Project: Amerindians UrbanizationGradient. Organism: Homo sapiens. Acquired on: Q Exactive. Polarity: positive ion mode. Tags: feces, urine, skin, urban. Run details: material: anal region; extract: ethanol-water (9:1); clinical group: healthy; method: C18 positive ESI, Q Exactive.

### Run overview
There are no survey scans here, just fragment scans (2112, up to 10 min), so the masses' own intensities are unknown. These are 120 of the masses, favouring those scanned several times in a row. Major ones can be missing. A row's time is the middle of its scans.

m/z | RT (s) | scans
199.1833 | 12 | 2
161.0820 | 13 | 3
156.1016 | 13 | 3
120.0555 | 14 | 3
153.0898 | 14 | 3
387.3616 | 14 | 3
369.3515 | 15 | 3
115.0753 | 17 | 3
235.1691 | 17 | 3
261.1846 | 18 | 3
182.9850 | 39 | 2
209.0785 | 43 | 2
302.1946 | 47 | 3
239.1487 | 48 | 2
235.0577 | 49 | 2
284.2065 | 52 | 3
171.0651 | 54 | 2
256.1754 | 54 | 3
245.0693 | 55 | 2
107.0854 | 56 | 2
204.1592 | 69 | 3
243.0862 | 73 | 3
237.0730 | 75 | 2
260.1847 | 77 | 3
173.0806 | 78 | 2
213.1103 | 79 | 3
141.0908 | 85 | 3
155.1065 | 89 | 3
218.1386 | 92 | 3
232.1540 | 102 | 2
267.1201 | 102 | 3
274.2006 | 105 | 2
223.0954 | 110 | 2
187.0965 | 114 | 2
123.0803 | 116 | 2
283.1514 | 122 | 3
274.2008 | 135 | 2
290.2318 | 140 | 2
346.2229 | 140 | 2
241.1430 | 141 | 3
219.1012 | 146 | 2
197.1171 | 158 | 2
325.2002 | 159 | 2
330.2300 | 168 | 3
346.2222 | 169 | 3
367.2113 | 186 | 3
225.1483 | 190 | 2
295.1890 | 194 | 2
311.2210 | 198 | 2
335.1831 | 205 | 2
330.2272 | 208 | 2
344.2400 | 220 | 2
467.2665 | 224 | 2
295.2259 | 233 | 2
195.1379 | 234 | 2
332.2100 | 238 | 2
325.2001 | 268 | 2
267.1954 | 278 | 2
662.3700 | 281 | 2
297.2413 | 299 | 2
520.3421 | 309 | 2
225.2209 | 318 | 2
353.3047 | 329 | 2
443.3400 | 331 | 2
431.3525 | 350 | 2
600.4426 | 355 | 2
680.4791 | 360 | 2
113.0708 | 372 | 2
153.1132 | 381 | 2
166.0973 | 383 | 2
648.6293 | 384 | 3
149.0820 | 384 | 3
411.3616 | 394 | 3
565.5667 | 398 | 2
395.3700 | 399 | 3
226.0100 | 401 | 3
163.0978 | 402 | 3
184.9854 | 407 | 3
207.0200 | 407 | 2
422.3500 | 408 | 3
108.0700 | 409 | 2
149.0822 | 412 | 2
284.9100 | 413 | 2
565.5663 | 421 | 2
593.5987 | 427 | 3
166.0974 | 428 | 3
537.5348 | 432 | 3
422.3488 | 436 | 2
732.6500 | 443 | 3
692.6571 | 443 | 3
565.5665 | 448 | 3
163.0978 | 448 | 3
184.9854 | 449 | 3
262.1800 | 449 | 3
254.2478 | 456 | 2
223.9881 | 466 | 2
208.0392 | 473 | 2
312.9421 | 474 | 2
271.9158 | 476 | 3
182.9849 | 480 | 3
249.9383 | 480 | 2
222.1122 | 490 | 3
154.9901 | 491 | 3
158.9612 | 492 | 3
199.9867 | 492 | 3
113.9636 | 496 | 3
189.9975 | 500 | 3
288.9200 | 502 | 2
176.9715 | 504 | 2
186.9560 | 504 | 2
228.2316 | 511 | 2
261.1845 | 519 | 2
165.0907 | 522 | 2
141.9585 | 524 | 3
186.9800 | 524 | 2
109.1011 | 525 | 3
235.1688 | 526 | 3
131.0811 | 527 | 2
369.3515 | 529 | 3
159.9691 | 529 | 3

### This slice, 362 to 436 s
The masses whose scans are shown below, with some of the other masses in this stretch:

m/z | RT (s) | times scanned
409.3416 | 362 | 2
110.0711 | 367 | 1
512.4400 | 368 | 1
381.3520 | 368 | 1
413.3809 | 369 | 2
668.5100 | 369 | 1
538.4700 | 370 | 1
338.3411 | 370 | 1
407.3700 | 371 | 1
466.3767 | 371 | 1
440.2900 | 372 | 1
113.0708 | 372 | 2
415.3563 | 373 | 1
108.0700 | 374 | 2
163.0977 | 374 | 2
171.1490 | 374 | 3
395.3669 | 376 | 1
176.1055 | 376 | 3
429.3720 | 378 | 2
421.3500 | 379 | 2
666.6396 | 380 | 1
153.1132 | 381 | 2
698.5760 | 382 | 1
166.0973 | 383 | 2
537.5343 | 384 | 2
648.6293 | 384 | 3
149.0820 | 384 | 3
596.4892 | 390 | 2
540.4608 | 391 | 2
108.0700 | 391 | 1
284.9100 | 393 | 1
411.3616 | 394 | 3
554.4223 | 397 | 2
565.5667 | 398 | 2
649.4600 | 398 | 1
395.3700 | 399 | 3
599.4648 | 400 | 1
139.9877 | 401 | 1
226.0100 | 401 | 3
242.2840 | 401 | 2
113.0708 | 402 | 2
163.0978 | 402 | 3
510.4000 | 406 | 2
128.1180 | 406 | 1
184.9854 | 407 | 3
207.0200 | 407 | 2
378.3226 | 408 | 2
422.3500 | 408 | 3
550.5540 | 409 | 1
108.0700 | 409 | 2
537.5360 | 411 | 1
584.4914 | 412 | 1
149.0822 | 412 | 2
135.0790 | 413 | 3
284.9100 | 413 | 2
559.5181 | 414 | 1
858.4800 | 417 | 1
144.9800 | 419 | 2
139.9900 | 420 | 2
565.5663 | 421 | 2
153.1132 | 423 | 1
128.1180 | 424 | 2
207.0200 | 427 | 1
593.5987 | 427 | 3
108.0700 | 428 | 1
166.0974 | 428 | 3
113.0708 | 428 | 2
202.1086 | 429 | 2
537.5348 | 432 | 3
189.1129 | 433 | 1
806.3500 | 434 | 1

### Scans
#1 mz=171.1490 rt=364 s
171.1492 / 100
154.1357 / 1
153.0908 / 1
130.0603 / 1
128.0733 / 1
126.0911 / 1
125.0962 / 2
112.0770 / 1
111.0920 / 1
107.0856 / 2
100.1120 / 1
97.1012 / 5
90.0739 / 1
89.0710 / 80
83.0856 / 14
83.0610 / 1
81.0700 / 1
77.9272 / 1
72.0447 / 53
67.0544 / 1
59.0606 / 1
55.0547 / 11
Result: Assigned product ions: 89.0710 C3H9N2O+, 72.0447 C3H6NO+. C9H19N2O+; most likely C9H18N2O as [M+H]+. No structure assigned. Estimated probability 0.90.
Chance of each structure for C9H18N2O [M+H]+:
- 0.28 3-Cyclohexyl-1,1-dimethylurea, CN(C)C(=O)NC1CCCCC1
- 0.72 other

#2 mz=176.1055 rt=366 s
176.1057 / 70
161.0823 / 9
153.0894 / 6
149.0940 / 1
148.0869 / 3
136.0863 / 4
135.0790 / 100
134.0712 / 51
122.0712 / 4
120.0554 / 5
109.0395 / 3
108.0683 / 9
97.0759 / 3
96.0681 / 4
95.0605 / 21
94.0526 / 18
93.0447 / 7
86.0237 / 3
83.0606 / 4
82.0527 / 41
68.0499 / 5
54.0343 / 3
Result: Small ions: 120.0554 C6H6N3+.

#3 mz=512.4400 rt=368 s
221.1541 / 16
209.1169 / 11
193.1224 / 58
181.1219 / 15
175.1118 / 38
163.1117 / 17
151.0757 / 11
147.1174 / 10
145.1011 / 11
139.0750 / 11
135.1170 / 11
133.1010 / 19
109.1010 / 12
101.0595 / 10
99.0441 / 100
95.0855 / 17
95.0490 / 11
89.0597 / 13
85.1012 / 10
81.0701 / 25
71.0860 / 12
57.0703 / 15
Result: Tentative formulas, best first: C29H58N3O4+, score 0.13. Small ions: 95.0855 C7H11+, 89.0597 C4H9O2+, 81.0701 C6H9+, 71.0860 C5H11+, 57.0703 C4H9+.

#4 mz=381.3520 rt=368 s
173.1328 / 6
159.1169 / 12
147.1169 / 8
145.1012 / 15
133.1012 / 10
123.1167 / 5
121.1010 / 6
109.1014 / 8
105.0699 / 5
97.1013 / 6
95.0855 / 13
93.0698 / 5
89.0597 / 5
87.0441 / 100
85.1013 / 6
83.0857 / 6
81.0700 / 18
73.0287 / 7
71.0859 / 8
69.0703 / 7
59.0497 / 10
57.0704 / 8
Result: Ion formula probably C28H45+. A better scan would help confirm this. Some main peaks are unassigned, so the spectrum may be mixed.

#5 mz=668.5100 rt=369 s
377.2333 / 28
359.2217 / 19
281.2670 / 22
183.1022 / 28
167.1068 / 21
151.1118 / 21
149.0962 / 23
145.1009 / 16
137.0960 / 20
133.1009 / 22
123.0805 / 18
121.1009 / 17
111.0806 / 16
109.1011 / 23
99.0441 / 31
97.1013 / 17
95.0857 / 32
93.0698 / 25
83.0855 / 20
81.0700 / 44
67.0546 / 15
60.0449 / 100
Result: Ion formula probably C38H70NO8+. Estimated probability 0.78.

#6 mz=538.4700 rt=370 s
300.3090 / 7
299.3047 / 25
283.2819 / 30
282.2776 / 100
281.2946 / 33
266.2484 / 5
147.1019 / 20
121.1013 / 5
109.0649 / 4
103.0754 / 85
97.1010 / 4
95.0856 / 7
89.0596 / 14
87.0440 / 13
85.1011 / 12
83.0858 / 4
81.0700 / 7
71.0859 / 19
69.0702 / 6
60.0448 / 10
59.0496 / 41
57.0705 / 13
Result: Ion formula probably C29H64NO7+. A better scan would help confirm this. Estimated probability 0.77.

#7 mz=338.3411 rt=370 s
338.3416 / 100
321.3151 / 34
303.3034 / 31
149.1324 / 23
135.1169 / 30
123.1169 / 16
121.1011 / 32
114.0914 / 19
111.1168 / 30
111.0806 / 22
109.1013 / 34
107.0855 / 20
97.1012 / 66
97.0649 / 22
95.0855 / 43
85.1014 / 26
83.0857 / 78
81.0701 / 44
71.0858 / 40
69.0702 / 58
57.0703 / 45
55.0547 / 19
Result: Fragments: 97.1012 C7H13+, 95.0855 C7H11+, 83.0857 C6H11+, 81.0701 C6H9+, 69.0702 C5H9+, 57.0703 C4H9+. C22H44NO+; most likely C22H43NO as [M+H]+. No structure assigned. Estimated probability 0.94.

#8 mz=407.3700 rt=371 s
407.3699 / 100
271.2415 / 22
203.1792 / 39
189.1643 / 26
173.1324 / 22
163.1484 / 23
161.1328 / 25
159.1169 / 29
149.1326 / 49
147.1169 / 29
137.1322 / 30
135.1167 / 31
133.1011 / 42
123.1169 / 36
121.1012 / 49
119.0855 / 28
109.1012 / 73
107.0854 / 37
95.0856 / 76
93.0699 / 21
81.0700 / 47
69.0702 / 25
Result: Small ions: 149.1326 C11H17+, 109.1012 C8H13+, 107.0854 C8H11+, 95.0856 C7H11+, 81.0700 C6H9+.

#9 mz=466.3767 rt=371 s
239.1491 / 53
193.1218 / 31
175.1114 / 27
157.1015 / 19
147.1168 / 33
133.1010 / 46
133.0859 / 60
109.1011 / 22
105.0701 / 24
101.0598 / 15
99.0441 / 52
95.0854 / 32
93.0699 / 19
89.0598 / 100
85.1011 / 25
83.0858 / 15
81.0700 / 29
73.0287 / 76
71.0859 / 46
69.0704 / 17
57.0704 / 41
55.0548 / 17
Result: Ion formula probably C24H52NO7+. A better scan would help confirm this. Estimated probability 0.67.
Chance of each structure for C24H48O7 [M+NH4]+:
- 0.04 CCCCCCCCCCCCCC(=O)OCCOCCOCCOCCOCCO
- 0.04 CCCCCCCCCCCCCOCCOCCOCCOCCOCCOC=O (in silico)
- 0.03 CCCCCCCCCCCCOCCOCCOCCOCCOCCOC(C)=O
- 0.89 other

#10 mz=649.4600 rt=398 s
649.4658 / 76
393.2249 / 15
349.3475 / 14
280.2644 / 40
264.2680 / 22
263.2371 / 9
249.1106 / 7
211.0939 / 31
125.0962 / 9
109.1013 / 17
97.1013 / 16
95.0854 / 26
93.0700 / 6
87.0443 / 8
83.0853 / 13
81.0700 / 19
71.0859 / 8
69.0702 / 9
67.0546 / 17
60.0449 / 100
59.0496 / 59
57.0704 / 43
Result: Ion formula probably C36H66NaO8+. Another ion of the same compound would help confirm this. Estimated probability 0.57.

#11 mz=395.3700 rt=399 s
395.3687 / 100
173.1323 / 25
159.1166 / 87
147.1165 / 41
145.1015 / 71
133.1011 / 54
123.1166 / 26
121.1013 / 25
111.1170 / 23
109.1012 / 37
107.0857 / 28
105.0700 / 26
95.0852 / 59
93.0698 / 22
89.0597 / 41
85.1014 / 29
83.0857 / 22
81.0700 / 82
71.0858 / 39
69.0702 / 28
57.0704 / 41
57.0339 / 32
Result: Assigned product ions: 159.1166 C12H15+, 145.1015 C11H13+, 95.0852 C7H11+, 81.0700 C6H9+. C29H47+; most likely C29H50O2 as [M+H-2H2O]+. No structure assigned. Estimated probability 0.85. Class: Steroids and steroid derivatives.

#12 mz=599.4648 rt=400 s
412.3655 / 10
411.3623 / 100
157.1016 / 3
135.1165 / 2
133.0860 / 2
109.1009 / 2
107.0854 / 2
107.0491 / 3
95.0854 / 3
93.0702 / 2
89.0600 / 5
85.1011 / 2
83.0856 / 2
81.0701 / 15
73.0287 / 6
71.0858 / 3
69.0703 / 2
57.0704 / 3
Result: C38H63O5+; most likely C38H62O5 as [M+H]+. No structure assigned. Estimated probability 0.79.
Chance of each structure for C38H62O5 [M+H]+:
- 0.13 CCC(CCC(C)C1CCC2C3C(=O)C=C4CC(OC(=O)CCCCCCCC(=O)O)CCC4(C)C3CCC12C)C(C)C (in silico)
- 0.06 CCCCCCCCCCCCC=CC12C(=O)OC3(C)OC4(C)OC(=O)C(=CC1CCCCCCCCCCCC)C4C32
- 0.81 other

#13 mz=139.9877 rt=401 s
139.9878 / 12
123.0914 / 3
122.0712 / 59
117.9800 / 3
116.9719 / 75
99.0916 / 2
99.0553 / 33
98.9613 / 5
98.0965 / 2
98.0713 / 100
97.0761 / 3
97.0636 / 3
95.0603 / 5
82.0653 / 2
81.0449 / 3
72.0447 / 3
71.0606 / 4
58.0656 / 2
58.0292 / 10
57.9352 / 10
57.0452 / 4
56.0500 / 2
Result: Likely inorganic or metal-containing ion. A better scan would help confirm this. Estimated probability 0.78.

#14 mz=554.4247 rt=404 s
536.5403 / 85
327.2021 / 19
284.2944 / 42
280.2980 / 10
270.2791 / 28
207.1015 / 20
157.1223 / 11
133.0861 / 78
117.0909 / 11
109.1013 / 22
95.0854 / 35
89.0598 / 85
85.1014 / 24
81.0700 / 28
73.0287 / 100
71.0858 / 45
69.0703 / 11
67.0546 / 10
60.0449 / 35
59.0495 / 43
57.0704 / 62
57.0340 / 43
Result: The ion is C28H60NO9+. A better scan would help confirm this. Estimated probability 0.95.

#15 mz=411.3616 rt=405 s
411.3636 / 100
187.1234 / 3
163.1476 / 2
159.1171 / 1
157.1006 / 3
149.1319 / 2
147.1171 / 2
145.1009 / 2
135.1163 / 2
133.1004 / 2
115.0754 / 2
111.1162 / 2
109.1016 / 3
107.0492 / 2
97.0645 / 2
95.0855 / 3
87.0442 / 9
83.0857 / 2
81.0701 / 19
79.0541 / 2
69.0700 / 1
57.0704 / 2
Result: C29H47O+; most likely C29H46O as [M+H]+. No structure assigned. Estimated probability 0.78.
Chance of each structure:
- 0.32 Stigmasta-3,5-dien-7-one, CCC(CCC(C)C1CCC2C3C(=O)C=C4C=CCCC4(C)C3CCC12C)C(C)C as [M+H]+
- 0.06 CCC(CCC(C)C1CCC2C3C(=O)C=C4CC(O)CCC4(C)C3CCC12C)C(C)C as [M+H-H2O]+
- 0.04 Stigmasta-4,6-dien-3-one, CCC(CCC(C)C1CCC2C3C=CC4=CC(=O)CCC4(C)C3CCC12C)C(C)C as [M+H]+
- 0.58 other

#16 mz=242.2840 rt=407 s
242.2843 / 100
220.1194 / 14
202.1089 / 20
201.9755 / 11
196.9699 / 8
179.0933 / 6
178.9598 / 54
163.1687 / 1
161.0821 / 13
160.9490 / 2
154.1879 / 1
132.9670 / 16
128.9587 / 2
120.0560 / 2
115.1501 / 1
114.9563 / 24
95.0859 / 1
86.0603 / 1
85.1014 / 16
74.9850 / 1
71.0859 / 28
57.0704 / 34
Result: Peaks explained: 85.1014 C6H13+, 71.0859 C5H11+, 57.0704 C4H9+. The ion is C16H36N+. May be an in-source fragment.

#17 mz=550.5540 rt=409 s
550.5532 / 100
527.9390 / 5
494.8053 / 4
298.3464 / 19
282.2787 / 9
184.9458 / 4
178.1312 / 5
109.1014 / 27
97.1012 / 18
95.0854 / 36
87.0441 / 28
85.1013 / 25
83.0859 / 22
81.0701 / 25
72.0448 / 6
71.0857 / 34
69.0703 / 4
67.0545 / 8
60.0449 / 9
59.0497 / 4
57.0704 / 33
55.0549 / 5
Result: Ion formula probably C36H72NO2+. A better scan would help confirm this. Estimated probability 0.87.

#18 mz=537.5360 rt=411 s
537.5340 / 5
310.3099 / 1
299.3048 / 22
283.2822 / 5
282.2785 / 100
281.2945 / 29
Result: Assigned product ions: 282.2785 C18H36NO+, 281.2945 C18H37N2+. [M+H]+ of C34H68N2O2; a weak lead is N-[2-(hexadecanoylamino)ethyl]hexadecanamide, CCCCCCCCCCCCCCCC(=O)NCCNC(=O)CCCCCCCCCCCCCCC or something close to it. Estimated probability 0.68. Class: Fatty Acyls.

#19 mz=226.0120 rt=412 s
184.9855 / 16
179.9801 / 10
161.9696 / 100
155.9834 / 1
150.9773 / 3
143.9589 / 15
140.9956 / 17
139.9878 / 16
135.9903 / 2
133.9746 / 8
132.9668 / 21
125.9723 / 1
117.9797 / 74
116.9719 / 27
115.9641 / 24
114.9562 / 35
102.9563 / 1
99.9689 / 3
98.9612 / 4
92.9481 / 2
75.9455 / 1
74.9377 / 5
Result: Likely inorganic or metal-containing ion. Estimated probability 0.80.

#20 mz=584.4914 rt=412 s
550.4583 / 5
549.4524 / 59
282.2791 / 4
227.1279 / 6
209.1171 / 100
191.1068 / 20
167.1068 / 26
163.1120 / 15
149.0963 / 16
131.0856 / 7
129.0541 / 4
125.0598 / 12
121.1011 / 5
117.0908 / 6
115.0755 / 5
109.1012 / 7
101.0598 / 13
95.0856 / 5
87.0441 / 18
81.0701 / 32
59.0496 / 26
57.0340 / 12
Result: Tentative formulas, best first: C34H66NO6+, score 0.28. Mass differences fit H2O + NH3 to 549.4524. Small ions: 163.1120 C11H15O+, 87.0441 C4H7O2+, 81.0701 C6H9+, 59.0496 C3H7O+, 57.0340 C3H5O+.

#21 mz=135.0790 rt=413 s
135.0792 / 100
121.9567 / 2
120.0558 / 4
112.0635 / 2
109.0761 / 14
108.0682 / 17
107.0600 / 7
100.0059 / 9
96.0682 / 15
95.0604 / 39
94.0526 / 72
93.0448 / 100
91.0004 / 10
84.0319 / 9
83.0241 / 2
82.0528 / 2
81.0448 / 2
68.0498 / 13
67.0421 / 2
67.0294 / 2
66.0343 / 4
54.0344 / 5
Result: Mass differences fit HCN to 108.0682. Small ions: 107.0600 C6H7N2+, 95.0604 C5H7N2+, 93.0448 C5H5N2+, 68.0498 C4H6N+.

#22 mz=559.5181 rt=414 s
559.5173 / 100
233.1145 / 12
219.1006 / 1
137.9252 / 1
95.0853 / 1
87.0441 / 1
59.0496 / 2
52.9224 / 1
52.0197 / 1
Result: Appears at about the same time as scan 18, and together they fit one molecule, C34H68N2O2, as [M+H]+ there and [M+Na]+ here. That would make the ion C34H68N2NaO2+.

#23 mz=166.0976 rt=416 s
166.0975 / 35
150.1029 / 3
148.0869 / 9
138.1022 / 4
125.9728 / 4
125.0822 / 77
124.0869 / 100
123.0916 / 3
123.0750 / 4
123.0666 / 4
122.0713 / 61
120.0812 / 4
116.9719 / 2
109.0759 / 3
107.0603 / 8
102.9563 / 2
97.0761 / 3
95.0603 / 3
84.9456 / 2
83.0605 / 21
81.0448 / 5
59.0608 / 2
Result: C8H12N3O+; most likely C8H11N3O as [M+H]+. No structure assigned. Estimated probability 0.88.
Chance of each structure for C8H11N3O [M+H]+:
- 0.05 N-[(2-methylpyrimidin-4-yl)methyl]acetamide, CC(=O)NCc1ccnc(C)n1
- 0.05 CC(=O)Cc1cnc(C)nc1N (in silico)
- 0.03 Cc1ncc(CCC=O)c(N)n1 (in silico)
- 0.87 other

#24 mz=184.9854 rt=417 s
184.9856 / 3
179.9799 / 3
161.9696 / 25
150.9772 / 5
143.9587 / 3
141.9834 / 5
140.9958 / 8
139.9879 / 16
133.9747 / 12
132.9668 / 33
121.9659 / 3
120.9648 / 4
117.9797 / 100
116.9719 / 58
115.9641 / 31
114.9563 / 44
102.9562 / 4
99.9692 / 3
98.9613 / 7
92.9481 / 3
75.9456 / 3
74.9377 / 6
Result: Likely inorganic or metal-containing ion. Estimated probability 0.80.

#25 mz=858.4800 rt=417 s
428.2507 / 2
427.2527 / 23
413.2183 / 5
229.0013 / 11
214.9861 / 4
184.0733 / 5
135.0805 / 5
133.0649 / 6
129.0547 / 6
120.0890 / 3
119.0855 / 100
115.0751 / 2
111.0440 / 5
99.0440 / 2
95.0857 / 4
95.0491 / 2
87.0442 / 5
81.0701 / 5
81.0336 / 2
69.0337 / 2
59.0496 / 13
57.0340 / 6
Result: Small ions: 119.0855 C9H11+, 87.0442 C4H7O2+, 59.0496 C3H7O+, 57.0340 C3H5O+.

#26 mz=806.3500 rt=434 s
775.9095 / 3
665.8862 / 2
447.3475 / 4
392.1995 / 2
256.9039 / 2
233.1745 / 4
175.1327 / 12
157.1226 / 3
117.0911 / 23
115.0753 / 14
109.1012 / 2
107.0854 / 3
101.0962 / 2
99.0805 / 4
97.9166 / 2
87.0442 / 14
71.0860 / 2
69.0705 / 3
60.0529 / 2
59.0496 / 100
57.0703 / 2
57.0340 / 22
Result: Small ions: 87.0442 C4H7O2+, 59.0496 C3H7O+, 57.0340 C3H5O+.

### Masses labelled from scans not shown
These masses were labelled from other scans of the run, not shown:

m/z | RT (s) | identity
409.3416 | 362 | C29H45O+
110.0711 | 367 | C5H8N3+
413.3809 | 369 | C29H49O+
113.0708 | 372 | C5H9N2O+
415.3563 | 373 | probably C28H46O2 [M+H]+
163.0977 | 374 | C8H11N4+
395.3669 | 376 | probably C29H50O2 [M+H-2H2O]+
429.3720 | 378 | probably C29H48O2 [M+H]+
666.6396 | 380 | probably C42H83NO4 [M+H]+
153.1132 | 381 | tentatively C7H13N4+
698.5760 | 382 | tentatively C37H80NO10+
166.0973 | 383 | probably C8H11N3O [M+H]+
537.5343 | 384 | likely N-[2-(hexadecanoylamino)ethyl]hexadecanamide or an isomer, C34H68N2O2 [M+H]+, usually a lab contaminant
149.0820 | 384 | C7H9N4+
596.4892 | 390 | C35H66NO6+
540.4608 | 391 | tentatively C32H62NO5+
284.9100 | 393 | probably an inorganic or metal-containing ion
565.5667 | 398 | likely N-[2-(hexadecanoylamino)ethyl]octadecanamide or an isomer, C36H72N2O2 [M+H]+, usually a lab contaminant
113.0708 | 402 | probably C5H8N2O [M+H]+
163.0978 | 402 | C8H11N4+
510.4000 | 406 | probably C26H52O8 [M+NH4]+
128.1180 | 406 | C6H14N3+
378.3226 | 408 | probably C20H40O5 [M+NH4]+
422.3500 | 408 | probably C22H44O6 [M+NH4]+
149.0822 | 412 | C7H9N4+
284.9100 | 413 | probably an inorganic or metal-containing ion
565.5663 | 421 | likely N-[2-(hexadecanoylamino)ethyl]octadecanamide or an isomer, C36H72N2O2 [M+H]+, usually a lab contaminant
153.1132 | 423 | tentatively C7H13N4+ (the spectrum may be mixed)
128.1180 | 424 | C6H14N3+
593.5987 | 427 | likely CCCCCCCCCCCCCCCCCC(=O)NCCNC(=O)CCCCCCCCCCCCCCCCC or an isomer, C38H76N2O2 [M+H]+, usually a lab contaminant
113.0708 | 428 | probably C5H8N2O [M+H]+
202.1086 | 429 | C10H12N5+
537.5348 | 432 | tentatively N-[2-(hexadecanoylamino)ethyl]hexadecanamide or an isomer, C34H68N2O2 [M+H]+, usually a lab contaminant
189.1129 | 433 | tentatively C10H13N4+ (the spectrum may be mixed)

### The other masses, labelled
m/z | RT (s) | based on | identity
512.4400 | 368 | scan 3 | not assigned
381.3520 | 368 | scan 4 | tentatively C28H45+ (the spectrum may be mixed)
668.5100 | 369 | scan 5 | tentatively C38H70NO8+
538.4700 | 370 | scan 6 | tentatively C29H64NO7+
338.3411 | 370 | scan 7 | probably C22H43NO [M+H]+
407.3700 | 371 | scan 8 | not assigned
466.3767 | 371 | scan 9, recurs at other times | tentatively C24H52NO7+ (perhaps background, or a peak's tail)
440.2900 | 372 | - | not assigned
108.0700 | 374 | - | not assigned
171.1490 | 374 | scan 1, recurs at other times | probably C9H18N2O [M+H]+ (perhaps background, or a peak's tail)
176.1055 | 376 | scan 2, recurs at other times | not assigned (perhaps background, or a peak's tail)
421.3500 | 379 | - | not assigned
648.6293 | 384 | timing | probably [M+H-H2O]+ of the molecule that gives 666.6396 (C42H83NO4)
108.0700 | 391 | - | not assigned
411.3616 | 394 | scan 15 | probably C29H46O [M+H]+
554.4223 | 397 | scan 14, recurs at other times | probably C28H60NO9+ (perhaps background, or a peak's tail)
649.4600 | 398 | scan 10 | tentatively C36H66NaO8+
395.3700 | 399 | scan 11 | probably C29H50O2 [M+H-2H2O]+
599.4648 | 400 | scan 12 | probably C38H62O5 [M+H]+
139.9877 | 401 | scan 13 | probably an inorganic or metal-containing ion
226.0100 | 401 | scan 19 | probably an inorganic or metal-containing ion
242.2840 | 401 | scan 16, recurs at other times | probably C16H36N+ (perhaps background, or a peak's tail)
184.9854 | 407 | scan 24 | probably an inorganic or metal-containing ion
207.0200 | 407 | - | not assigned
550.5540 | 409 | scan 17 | tentatively C36H72NO2+
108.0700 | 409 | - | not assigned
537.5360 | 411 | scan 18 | tentatively N-[2-(hexadecanoylamino)ethyl]hexadecanamide or an isomer, C34H68N2O2 [M+H]+, usually a lab contaminant
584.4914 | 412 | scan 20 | not assigned
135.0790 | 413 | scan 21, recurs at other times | not assigned (perhaps background, or a peak's tail)
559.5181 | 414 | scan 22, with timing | probably [M+Na]+ of the molecule that gives 537.5360 (tentatively N-[2-(hexadecanoylamino)ethyl]hexadecanamide or an isomer), usually a lab contaminant
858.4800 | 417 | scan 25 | not assigned
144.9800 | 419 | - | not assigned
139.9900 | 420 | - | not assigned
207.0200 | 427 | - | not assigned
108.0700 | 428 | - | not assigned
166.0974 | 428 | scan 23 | probably C8H11N3O [M+H]+
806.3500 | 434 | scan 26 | not assigned

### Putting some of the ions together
- At 380 s, 2 masses probably come from one molecule, C42H83NO4: 666.6396 [M+H]+ and 648.6293 [M+H-H2O]+.
- At 411 s, 2 masses probably come from one molecule, tentatively N-[2-(hexadecanoylamino)ethyl]hexadecanamide or an isomer (C34H68N2O2), usually a lab contaminant: 537.5360 [M+H]+ and 559.5181 [M+Na]+.